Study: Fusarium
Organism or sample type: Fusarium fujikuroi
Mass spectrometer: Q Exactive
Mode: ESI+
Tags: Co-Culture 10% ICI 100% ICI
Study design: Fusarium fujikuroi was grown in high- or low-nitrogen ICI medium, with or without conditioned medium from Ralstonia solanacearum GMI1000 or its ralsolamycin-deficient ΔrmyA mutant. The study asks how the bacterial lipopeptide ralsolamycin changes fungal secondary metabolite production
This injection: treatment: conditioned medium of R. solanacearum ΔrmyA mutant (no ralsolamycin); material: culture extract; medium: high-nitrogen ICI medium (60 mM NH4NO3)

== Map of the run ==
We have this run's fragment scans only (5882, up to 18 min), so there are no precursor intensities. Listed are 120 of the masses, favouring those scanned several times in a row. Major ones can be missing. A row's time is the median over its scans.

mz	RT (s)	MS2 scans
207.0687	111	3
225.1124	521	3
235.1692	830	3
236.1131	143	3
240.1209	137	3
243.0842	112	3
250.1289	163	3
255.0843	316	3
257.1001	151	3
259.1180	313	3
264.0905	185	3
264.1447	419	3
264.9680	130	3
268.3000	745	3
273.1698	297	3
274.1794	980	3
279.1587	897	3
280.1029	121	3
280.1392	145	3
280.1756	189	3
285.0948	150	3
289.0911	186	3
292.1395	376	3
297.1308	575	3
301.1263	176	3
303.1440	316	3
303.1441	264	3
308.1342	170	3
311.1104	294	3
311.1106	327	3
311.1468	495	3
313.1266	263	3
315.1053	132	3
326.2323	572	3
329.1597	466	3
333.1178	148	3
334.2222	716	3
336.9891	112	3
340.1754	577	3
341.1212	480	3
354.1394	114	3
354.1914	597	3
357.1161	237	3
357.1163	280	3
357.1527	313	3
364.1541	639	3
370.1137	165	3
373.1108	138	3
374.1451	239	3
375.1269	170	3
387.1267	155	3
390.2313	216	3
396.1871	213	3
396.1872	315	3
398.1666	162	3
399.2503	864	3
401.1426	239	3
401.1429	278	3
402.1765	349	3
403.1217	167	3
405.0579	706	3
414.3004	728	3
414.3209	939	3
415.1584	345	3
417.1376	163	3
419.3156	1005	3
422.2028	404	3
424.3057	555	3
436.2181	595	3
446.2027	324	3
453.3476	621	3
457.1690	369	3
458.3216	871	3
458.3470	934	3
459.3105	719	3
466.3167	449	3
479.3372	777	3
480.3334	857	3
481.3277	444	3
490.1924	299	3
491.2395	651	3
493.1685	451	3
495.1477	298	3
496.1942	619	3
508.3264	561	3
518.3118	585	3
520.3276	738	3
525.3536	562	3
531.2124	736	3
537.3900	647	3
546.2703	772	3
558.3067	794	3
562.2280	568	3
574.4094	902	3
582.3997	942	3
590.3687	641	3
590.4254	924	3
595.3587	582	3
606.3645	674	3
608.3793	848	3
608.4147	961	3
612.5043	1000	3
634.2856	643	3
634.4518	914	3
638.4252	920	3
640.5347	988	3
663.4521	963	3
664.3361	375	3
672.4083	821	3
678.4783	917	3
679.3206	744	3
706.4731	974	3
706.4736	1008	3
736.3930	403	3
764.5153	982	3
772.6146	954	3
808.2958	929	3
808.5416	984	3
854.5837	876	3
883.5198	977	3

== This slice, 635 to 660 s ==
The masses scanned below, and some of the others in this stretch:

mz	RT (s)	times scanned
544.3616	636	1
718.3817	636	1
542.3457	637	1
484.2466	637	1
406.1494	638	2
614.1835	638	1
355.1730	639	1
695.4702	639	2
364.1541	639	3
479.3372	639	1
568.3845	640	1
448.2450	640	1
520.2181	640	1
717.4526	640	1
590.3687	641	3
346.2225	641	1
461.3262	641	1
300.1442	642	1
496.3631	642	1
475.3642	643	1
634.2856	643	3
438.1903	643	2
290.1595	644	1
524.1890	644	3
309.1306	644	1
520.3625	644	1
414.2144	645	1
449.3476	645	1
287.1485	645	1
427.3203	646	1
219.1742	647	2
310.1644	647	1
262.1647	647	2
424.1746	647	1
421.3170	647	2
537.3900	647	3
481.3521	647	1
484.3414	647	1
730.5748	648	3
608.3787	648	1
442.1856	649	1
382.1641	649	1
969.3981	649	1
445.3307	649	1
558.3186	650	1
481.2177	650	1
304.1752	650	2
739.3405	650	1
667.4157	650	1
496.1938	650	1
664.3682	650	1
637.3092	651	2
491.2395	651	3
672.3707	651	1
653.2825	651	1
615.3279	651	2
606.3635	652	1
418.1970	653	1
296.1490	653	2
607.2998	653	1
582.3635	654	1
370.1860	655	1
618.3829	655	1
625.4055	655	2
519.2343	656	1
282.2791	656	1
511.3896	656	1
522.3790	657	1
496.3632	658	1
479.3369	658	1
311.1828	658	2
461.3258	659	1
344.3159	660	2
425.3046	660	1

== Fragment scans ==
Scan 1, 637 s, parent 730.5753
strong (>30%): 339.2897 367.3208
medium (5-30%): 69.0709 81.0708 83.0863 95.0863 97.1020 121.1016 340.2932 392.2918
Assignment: Composition C41H81NO7P+; not identified further.
Peak assignments: 392.2918: C20H43NO4P+; 367.3208: C23H43O3+; 339.2897: C21H39O3+; 121.1016: C9H13+; 97.1020: C7H13+; 95.0863: C7H11+; 83.0863: C6H11+; 81.0708: C6H9+; 69.0709: C5H9+

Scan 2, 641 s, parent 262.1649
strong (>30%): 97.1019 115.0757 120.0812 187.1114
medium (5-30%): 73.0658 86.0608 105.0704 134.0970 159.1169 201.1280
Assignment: Tentative composition C12H24NO5+.
Peak assignments: 115.0757: C6H11O2+ loss of C6H13NO3; 105.0704: C8H9+; 97.1019: C7H13+ loss of C5H11NO5; 73.0658: C4H9O+ loss of C8H15NO4

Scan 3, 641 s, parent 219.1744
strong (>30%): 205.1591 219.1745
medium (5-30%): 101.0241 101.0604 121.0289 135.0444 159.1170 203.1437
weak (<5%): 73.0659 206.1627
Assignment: Composition C15H23O+; not identified further.
Peak assignments: 219.1745: C15H23O+ precursor; 205.1591: C14H21O+ loss of CH2; 203.1437: C14H19O+ loss of CH4; 159.1170: C12H15+ loss of C3H8O; 73.0659: C4H9O+ loss of C11H14
Ranked candidates for C15H24O2 [M+H-H2O]+: 2,6-di-tert-butyl-4-methoxyphenol, COc1cc(C(C)(C)C)c(O)c(C(C)(C)C)c1: 0.12; 3,5-Di-tert-butyl-4-hydroxybenzyl alcohol, CC(C)(C)c1cc(CO)cc(C(C)(C)C)c1O: 0.10; not listed: 0.78

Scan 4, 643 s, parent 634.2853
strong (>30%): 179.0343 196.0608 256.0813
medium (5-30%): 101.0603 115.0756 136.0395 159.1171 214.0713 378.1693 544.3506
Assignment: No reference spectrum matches. Formula candidates: C32H44NO12+, score 0.17. Low-mass fragments fit 159.1171 C12H15+.

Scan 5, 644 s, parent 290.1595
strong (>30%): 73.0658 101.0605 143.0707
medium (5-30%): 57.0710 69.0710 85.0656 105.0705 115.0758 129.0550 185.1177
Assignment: C13H24NO6+; most likely C13H20O6 as [M+NH4]+. No structure assigned.
Peak assignments: 185.1177: C10H17O3+ loss of C3H7NO3; 129.0550: C6H9O3+ loss of C7H15NO3; 115.0758: C6H11O2+ loss of C7H13NO4; 105.0705: C8H9+; 101.0605: C5H9O2+ loss of C8H15NO4; 85.0656: C5H9O+; 73.0658: C4H9O+; 69.0710: C5H9+; 57.0710: C4H9+

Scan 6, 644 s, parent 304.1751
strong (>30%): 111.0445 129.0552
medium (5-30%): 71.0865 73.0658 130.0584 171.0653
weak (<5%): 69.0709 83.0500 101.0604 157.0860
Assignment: C14H26NO6+; most likely C14H22O6 as [M+NH4]+. No structure assigned.
Peak assignments: 171.0653: C8H11O4+ loss of C6H15NO2; 157.0860: C8H13O3+ loss of C6H13NO3; 129.0552: C6H9O3+ loss of C8H17NO3; 111.0445: C6H7O2+ loss of C8H19NO4; 101.0604: C5H9O2+; 73.0658: C4H9O+; 71.0865: C5H11+; 69.0709: C5H9+

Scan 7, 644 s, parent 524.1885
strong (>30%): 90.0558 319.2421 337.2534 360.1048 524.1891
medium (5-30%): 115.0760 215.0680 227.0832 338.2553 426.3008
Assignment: C26H31NNaO9+; most likely C26H31NO9 as [M+Na]+. No structure assigned. Another ion of the same compound would help confirm this.
Peak assignments: 524.1891: C26H31NNaO9+ precursor; 360.1048: C16H19NNaO7+ loss of C10H12O2; 215.0680: C11H12NaO3+; 115.0760: C6H11O2+; 90.0558: C3H8NO2+

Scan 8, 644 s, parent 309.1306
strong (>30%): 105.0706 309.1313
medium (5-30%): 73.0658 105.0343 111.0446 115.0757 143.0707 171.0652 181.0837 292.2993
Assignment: C14H22NaO6+; most likely C14H22O6 as [M+Na]+. No structure assigned.
Peak assignments: 309.1313: C14H22NaO6+ precursor; 181.0837: C8H14NaO3+ loss of C6H8O3; 171.0652: C8H11O4+ loss of C6H11NaO2; 115.0757: C6H11O2+ loss of C8H11NaO4; 111.0446: C6H7O2+ loss of C8H15NaO4; 105.0706: C8H9+; 105.0343: C7H5O+; 73.0658: C4H9O+

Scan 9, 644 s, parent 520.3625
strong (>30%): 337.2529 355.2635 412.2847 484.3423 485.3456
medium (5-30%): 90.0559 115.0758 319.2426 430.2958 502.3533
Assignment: C30H50NO6+; most likely C30H49NO6 as [M+H]+. No structure assigned.
Peak assignments: 502.3533: C30H48NO5+ loss of H2O; 484.3423: C30H46NO4+ loss of 2 H2O; 430.2958: C26H40NO4+ loss of C4H10O2; 412.2847: C23H40O6+•; 355.2635: C24H35O2+ loss of C6H15NO4; 115.0758: C6H11O2+; 90.0559: C3H8NO2+

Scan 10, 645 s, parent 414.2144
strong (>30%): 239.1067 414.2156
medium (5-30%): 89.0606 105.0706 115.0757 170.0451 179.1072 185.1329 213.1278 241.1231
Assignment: Tentative composition C24H29N3NaO2+.
Peak assignments: 414.2156: C24H29N3NaO2+ precursor; 241.1231: C16H17O2+ loss of C8H12N3Na; 213.1278: C15H17O+; 185.1329: C14H17+; 179.1072: C11H15O2+; 170.0451: C8H7N2NaO+•; 115.0757: C6H11O2+; 105.0706: C8H9+

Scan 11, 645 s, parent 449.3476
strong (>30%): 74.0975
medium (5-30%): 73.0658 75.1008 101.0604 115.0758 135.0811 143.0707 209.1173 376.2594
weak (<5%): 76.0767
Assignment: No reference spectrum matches. Formula candidates: C25H45N4O3+, score 0.18. Low-mass fragments fit 101.0604 C5H9O2+, 74.0975 C4H12N+, 73.0658 C4H9O+.

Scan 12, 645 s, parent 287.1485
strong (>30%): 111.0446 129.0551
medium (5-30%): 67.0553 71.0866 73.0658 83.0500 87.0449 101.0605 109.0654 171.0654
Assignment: Tentative composition C14H23O6+.
Peak assignments: 171.0654: C8H11O4+ loss of C6H12O2; 129.0551: C6H9O3+ loss of C8H14O3; 111.0446: C6H7O2+ loss of C8H16O4; 109.0654: C7H9O+ loss of C7H14O5; 101.0605: C5H9O2+ loss of C9H14O4; 87.0449: C4H7O2+; 83.0500: C5H7O+; 73.0658: C4H9O+; 71.0866: C5H11+; 67.0553: C5H7+

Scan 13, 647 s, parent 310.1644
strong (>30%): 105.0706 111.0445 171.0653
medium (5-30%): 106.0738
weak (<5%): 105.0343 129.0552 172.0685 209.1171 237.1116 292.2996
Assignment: C16H24NO5+; most likely C16H20O5 as [M+NH4]+. No structure assigned.
Peak assignments: 171.0653: C8H11O4+ loss of C8H13NO; 111.0445: C6H7O2+ loss of C10H17NO3; 105.0706: C8H9+

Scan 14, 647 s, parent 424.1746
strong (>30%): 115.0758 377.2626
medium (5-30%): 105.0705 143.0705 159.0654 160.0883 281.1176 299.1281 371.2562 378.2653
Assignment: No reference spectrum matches. No confident formula. Low-mass fragments fit 105.0705 C8H9+.

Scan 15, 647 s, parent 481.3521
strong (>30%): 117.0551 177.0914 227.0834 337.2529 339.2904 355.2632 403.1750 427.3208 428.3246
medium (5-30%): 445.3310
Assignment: C28H49O6+; most likely C28H48O6 as [M+H]+. No structure assigned.

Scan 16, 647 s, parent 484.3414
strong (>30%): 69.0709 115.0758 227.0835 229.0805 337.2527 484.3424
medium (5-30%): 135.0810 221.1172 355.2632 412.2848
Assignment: Tentative composition C30H46NO4+. Another ion of the same compound would help confirm this.
Peak assignments: 484.3424: C30H46NO4+ precursor; 412.2848: C26H38NO3+ loss of C4H8O; 355.2632: C24H35O2+ loss of C6H11NO2; 337.2527: C24H33O+ loss of C6H13NO3; 221.1172: C13H17O3+; 135.0810: C9H11O+; 115.0758: C6H11O2+; 69.0709: C5H9+

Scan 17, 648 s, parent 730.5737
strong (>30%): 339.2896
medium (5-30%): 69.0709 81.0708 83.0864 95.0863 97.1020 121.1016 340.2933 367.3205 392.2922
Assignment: Composition C41H81NO7P+; not identified further.
Peak assignments: 392.2922: C20H43NO4P+; 367.3205: C23H43O3+; 339.2896: C21H39O3+; 121.1016: C9H13+; 97.1020: C7H13+; 95.0863: C7H11+; 83.0864: C6H11+; 81.0708: C6H9+; 69.0709: C5H9+

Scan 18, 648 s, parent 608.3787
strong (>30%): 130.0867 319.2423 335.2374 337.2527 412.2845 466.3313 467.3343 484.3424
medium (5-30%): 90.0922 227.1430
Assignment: C33H54NO9+; most likely C33H53NO9 as [M+H]+. No structure assigned.
Peak assignments: 484.3424: C30H46NO4+ loss of C3H8O5; 466.3313: C30H44NO3+; 412.2845: C26H38NO3+ loss of C7H16O6; 337.2527: C24H33O+; 319.2423: C24H31+; 227.1430: C16H19O+; 130.0867: C6H12NO2+; 90.0922: C4H12NO+

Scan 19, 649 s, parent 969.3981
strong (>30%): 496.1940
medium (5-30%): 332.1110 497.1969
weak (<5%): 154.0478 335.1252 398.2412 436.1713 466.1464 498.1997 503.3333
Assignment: Tentative composition C50H62N2NaO16+.
Peak assignments: 332.1110: C15H19NNaO6+

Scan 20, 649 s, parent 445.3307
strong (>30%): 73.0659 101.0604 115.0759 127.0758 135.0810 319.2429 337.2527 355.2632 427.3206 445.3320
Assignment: Appears at about the same time as scan 15, and together they fit one molecule, C28H48O6, as [M+H]+ there and [M+H-2H2O]+ here. The ion is then C28H45O4+.
Peak assignments: 445.3320: C28H45O4+ precursor; 427.3206: C28H43O3+ loss of H2O; 355.2632: C24H35O2+ loss of C4H10O2; 135.0810: C9H11O+; 127.0758: C7H11O2+; 115.0759: C6H11O2+; 101.0604: C5H9O2+; 73.0659: C4H9O+
Ranked candidates for C28H48O6 [M+H-2H2O]+: CCC(O)COC(=O)CCC(C)C1CCC2C3C(O)CC4CC(O)CCC4(C)C3CC(O)C12C: 0.07; CC(O)C(C)OC(=O)CCC(C)C1CCC2C3C(O)CC4CC(O)CCC4(C)C3CC(O)C12C: 0.07; CCC(CO)OC(=O)CCC(C)C1CCC2C3C(O)CC4CC(O)CCC4(C)C3CC(O)C12C: 0.05; not listed: 0.81

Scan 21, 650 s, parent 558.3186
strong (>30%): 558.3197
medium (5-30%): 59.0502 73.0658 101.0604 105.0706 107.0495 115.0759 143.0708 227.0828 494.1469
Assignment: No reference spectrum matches. Formula candidates: C28H49NO8P+, score 0.26. Low-mass fragments fit 105.0706 C8H9+, 101.0604 C5H9O2+, 73.0658 C4H9O+, 59.0502 C3H7O+.

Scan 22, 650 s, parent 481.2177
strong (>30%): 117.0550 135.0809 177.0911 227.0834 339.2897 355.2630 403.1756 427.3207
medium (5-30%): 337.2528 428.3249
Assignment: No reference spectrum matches. No confident formula. Low-mass fragments fit 117.0550 C5H9O3+.

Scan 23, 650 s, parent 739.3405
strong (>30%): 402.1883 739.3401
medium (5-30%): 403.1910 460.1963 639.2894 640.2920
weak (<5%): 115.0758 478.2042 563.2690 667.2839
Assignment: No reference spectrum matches. No confident formula.

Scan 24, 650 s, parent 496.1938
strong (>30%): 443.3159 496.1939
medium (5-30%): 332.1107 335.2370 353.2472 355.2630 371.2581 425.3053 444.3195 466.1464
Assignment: Composition C25H31NNaO8+; not identified further. A better scan would help confirm this. Much of the strong signal is not assigned to this ion.

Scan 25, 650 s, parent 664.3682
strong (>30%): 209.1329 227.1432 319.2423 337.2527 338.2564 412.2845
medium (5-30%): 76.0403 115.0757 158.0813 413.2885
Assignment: Tentative composition C33H55NNaO11+. Another ion of the same compound would help confirm this.
Peak assignments: 227.1432: C16H19O+; 209.1329: C16H17+; 158.0813: C7H12NO3+; 115.0757: C6H11O2+; 76.0403: C2H6NO2+

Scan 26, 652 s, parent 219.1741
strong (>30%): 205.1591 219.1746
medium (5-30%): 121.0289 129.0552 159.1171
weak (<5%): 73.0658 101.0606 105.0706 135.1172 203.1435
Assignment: Composition C15H23O+; not identified further. A better scan would help confirm this.
Peak assignments: 219.1746: C15H23O+ precursor; 205.1591: C14H21O+ loss of CH2; 203.1435: C14H19O+ loss of CH4; 159.1171: C12H15+ loss of C3H8O; 135.1172: C10H15+ loss of C5H8O; 105.0706: C8H9+ loss of C7H14O; 73.0658: C4H9O+ loss of C11H14
Ranked candidates for C15H24O2 [M+H-H2O]+: 2,6-di-tert-butyl-4-methoxyphenol, COc1cc(C(C)(C)C)c(O)c(C(C)(C)C)c1: 0.10; 3,5-Di-tert-butyl-4-hydroxybenzyl alcohol, CC(C)(C)c1cc(CO)cc(C(C)(C)C)c1O: 0.09; not listed: 0.81

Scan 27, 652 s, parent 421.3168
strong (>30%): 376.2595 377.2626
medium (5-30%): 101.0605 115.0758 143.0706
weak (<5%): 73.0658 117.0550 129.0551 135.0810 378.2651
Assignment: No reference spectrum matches. No confident formula. Losses from the precursor: C2H7N to 376.2595. Low-mass fragments fit 101.0605 C5H9O2+.

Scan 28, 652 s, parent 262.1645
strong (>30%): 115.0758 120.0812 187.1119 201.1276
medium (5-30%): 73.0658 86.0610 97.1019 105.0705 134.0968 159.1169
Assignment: Tentative composition C12H24NO5+.
Peak assignments: 115.0758: C6H11O2+ loss of C6H13NO3; 105.0705: C8H9+; 97.1019: C7H13+ loss of C5H11NO5; 73.0658: C4H9O+ loss of C8H15NO4

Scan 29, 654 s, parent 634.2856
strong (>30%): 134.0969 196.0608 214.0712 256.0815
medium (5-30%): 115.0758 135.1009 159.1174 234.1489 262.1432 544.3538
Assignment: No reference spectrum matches. Formula candidates: C32H44NO12+, score 0.30. Low-mass fragments fit 159.1174 C12H15+, 134.0969 C9H12N+.

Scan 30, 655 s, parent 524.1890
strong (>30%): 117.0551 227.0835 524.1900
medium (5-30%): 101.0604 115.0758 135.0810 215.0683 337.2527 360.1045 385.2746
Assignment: Tentative composition C26H31NNaO9+. Another ion of the same compound would help confirm this.
Peak assignments: 524.1900: C26H31NNaO9+ precursor; 360.1045: C16H19NNaO7+ loss of C10H12O2; 215.0683: C11H12NaO3+; 135.0810: C9H11O+; 117.0551: C5H9O3+; 115.0758: C6H11O2+; 101.0604: C5H9O2+

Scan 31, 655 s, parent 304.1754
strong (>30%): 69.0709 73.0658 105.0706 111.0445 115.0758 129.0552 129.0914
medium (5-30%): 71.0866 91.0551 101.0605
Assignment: C14H26NO6+; most likely C14H22O6 as [M+NH4]+. No structure assigned.
Peak assignments: 129.0914: C7H13O2+ loss of C7H13NO4; 129.0552: C6H9O3+ loss of C8H17NO3; 115.0758: C6H11O2+ loss of C8H15NO4; 111.0445: C6H7O2+ loss of C8H19NO4; 105.0706: C8H9+; 101.0605: C5H9O2+; 91.0551: C7H7+; 73.0658: C4H9O+; 71.0866: C5H11+; 69.0709: C5H9+

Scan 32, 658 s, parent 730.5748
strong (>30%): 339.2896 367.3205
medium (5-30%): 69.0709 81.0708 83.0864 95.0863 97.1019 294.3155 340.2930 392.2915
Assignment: Composition C41H81NO7P+; not identified further. Class: Glycerophospholipids.
Peak assignments: 392.2915: C20H43NO4P+; 367.3205: C23H43O3+; 339.2896: C21H39O3+; 294.3155: C20H40N+; 97.1019: C7H13+; 95.0863: C7H11+; 83.0864: C6H11+; 81.0708: C6H9+; 69.0709: C5H9+

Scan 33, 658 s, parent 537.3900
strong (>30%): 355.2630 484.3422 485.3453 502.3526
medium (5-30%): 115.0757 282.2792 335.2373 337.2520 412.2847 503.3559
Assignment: C30H53N2O6+; most likely C30H49NO6 as [M+NH4]+. No structure assigned.
Peak assignments: 502.3526: C30H48NO5+ loss of H2O + NH3; 484.3422: C30H46NO4+ loss of 2 H2O + NH3; 412.2847: C23H40O6+•; 337.2520: C19H33N2O3+; 282.2792: C18H36NO+; 115.0757: C6H11O2+

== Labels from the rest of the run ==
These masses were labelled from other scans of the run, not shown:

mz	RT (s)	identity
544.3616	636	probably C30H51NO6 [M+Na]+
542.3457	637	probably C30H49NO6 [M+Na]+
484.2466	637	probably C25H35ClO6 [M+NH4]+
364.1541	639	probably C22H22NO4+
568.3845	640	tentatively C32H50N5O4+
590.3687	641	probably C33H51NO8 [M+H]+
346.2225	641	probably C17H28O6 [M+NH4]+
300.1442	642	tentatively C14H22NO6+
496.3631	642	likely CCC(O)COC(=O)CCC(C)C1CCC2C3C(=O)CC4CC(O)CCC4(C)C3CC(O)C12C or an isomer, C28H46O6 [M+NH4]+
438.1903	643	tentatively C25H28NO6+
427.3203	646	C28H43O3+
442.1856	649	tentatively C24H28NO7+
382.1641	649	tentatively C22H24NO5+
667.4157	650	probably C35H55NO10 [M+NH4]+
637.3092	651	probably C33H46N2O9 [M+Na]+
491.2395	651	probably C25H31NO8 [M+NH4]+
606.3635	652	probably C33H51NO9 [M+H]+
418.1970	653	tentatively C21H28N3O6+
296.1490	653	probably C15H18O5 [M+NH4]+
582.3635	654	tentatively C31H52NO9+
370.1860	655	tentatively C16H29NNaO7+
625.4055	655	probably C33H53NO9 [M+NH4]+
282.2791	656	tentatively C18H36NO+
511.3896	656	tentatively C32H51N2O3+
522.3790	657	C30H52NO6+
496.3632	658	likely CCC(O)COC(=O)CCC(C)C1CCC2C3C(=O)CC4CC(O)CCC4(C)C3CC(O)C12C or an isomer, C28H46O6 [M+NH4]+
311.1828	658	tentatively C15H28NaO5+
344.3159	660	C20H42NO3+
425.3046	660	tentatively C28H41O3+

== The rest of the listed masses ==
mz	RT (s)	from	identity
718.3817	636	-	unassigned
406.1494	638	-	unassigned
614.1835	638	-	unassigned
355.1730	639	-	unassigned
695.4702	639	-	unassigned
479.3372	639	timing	probably [M+H]+ of the molecule that gives 496.3631 (C28H46O6)
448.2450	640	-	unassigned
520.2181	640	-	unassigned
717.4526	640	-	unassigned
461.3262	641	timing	probably [M+H-H2O]+ of the molecule that gives 496.3631 (C28H46O6)
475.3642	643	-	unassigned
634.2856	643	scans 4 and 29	unassigned
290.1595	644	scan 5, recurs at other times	probably C13H20O6 [M+NH4]+ (perhaps background, or a peak's tail)
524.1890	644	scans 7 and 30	probably C26H31NO9 [M+Na]+
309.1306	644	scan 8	probably C14H22O6 [M+Na]+
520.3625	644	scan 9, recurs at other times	probably C30H49NO6 [M+H]+ (perhaps background, or a peak's tail)
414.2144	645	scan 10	tentatively C24H29N3NaO2+
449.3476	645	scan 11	unassigned
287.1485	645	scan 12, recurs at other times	tentatively C14H23O6+ (perhaps background, or a peak's tail)
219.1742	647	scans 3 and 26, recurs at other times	C15H23O+ (perhaps background, or a peak's tail)
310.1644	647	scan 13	probably C16H20O5 [M+NH4]+
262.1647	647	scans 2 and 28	tentatively C12H24NO5+
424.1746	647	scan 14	unassigned
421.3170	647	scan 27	unassigned
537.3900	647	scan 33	probably C30H49NO6 [M+NH4]+
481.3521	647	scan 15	probably C28H48O6 [M+H]+
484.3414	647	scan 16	tentatively C30H46NO4+
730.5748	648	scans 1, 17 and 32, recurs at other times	C41H81NO7P+ (perhaps background, or a peak's tail)
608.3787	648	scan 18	probably C33H53NO9 [M+H]+
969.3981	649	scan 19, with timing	probably [2M+Na]+ of the molecule that gives 491.2395 (C25H31NO8)
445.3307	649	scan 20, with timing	probably [M+H-2H2O]+ of the molecule that gives 481.3521 (C28H48O6)
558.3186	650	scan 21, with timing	probably [M+K]+ of the molecule that gives 537.3900 (C30H49NO6)
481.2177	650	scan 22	unassigned
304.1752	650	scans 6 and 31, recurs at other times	probably C14H22O6 [M+NH4]+ (perhaps background, or a peak's tail)
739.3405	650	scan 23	unassigned
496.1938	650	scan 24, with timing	probably [M+Na]+ of the molecule that gives 491.2395 (C25H31NO8)
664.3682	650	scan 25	tentatively C33H55NNaO11+
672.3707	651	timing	probably [M+Na]+ of the molecule that gives 667.4157 (C35H55NO10)
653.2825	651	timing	probably [M+K]+ of the molecule that gives 637.3092 (C33H46N2O9)
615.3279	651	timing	probably [M+H]+ of the molecule that gives 637.3092 (C33H46N2O9)
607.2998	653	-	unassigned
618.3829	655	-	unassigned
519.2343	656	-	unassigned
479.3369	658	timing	probably [M+H]+ of the molecule that gives 496.3632 (C28H46O6)
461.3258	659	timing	probably [M+H-H2O]+ of the molecule that gives 496.3632 (C28H46O6)

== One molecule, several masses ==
- At 642 s, 3 masses probably come from one molecule, likely CCC(O)COC(=O)CCC(C)C1CCC2C3C(=O)CC4CC(O)CCC4(C)C3CC(O)C12C or an isomer (C28H46O6): 496.3631 [M+NH4]+, 479.3372 [M+H]+ and 461.3262 [M+H-H2O]+.
- At 647 s, 2 masses probably come from one molecule, C30H49NO6: 537.3900 [M+NH4]+ and 558.3186 [M+K]+.
- At 647 s, 2 masses probably come from one molecule, C28H48O6: 481.3521 [M+H]+ and 445.3307 [M+H-2H2O]+.
- At 650 s, 2 masses probably come from one molecule, C35H55NO10: 667.4157 [M+NH4]+ and 672.3707 [M+Na]+.
- At 651 s, 3 masses probably come from one molecule, C33H46N2O9: 637.3092 [M+Na]+, 615.3279 [M+H]+ and 653.2825 [M+K]+.
- At 651 s, 3 masses probably come from one molecule, C25H31NO8: 491.2395 [M+NH4]+, 496.1938 [M+Na]+ and 969.3981 [2M+Na]+.
- At 658 s, 3 masses probably come from one molecule, likely CCC(O)COC(=O)CCC(C)C1CCC2C3C(=O)CC4CC(O)CCC4(C)C3CC(O)C12C or an isomer (C28H46O6): 496.3632 [M+NH4]+, 479.3369 [M+H]+ and 461.3258 [M+H-H2O]+.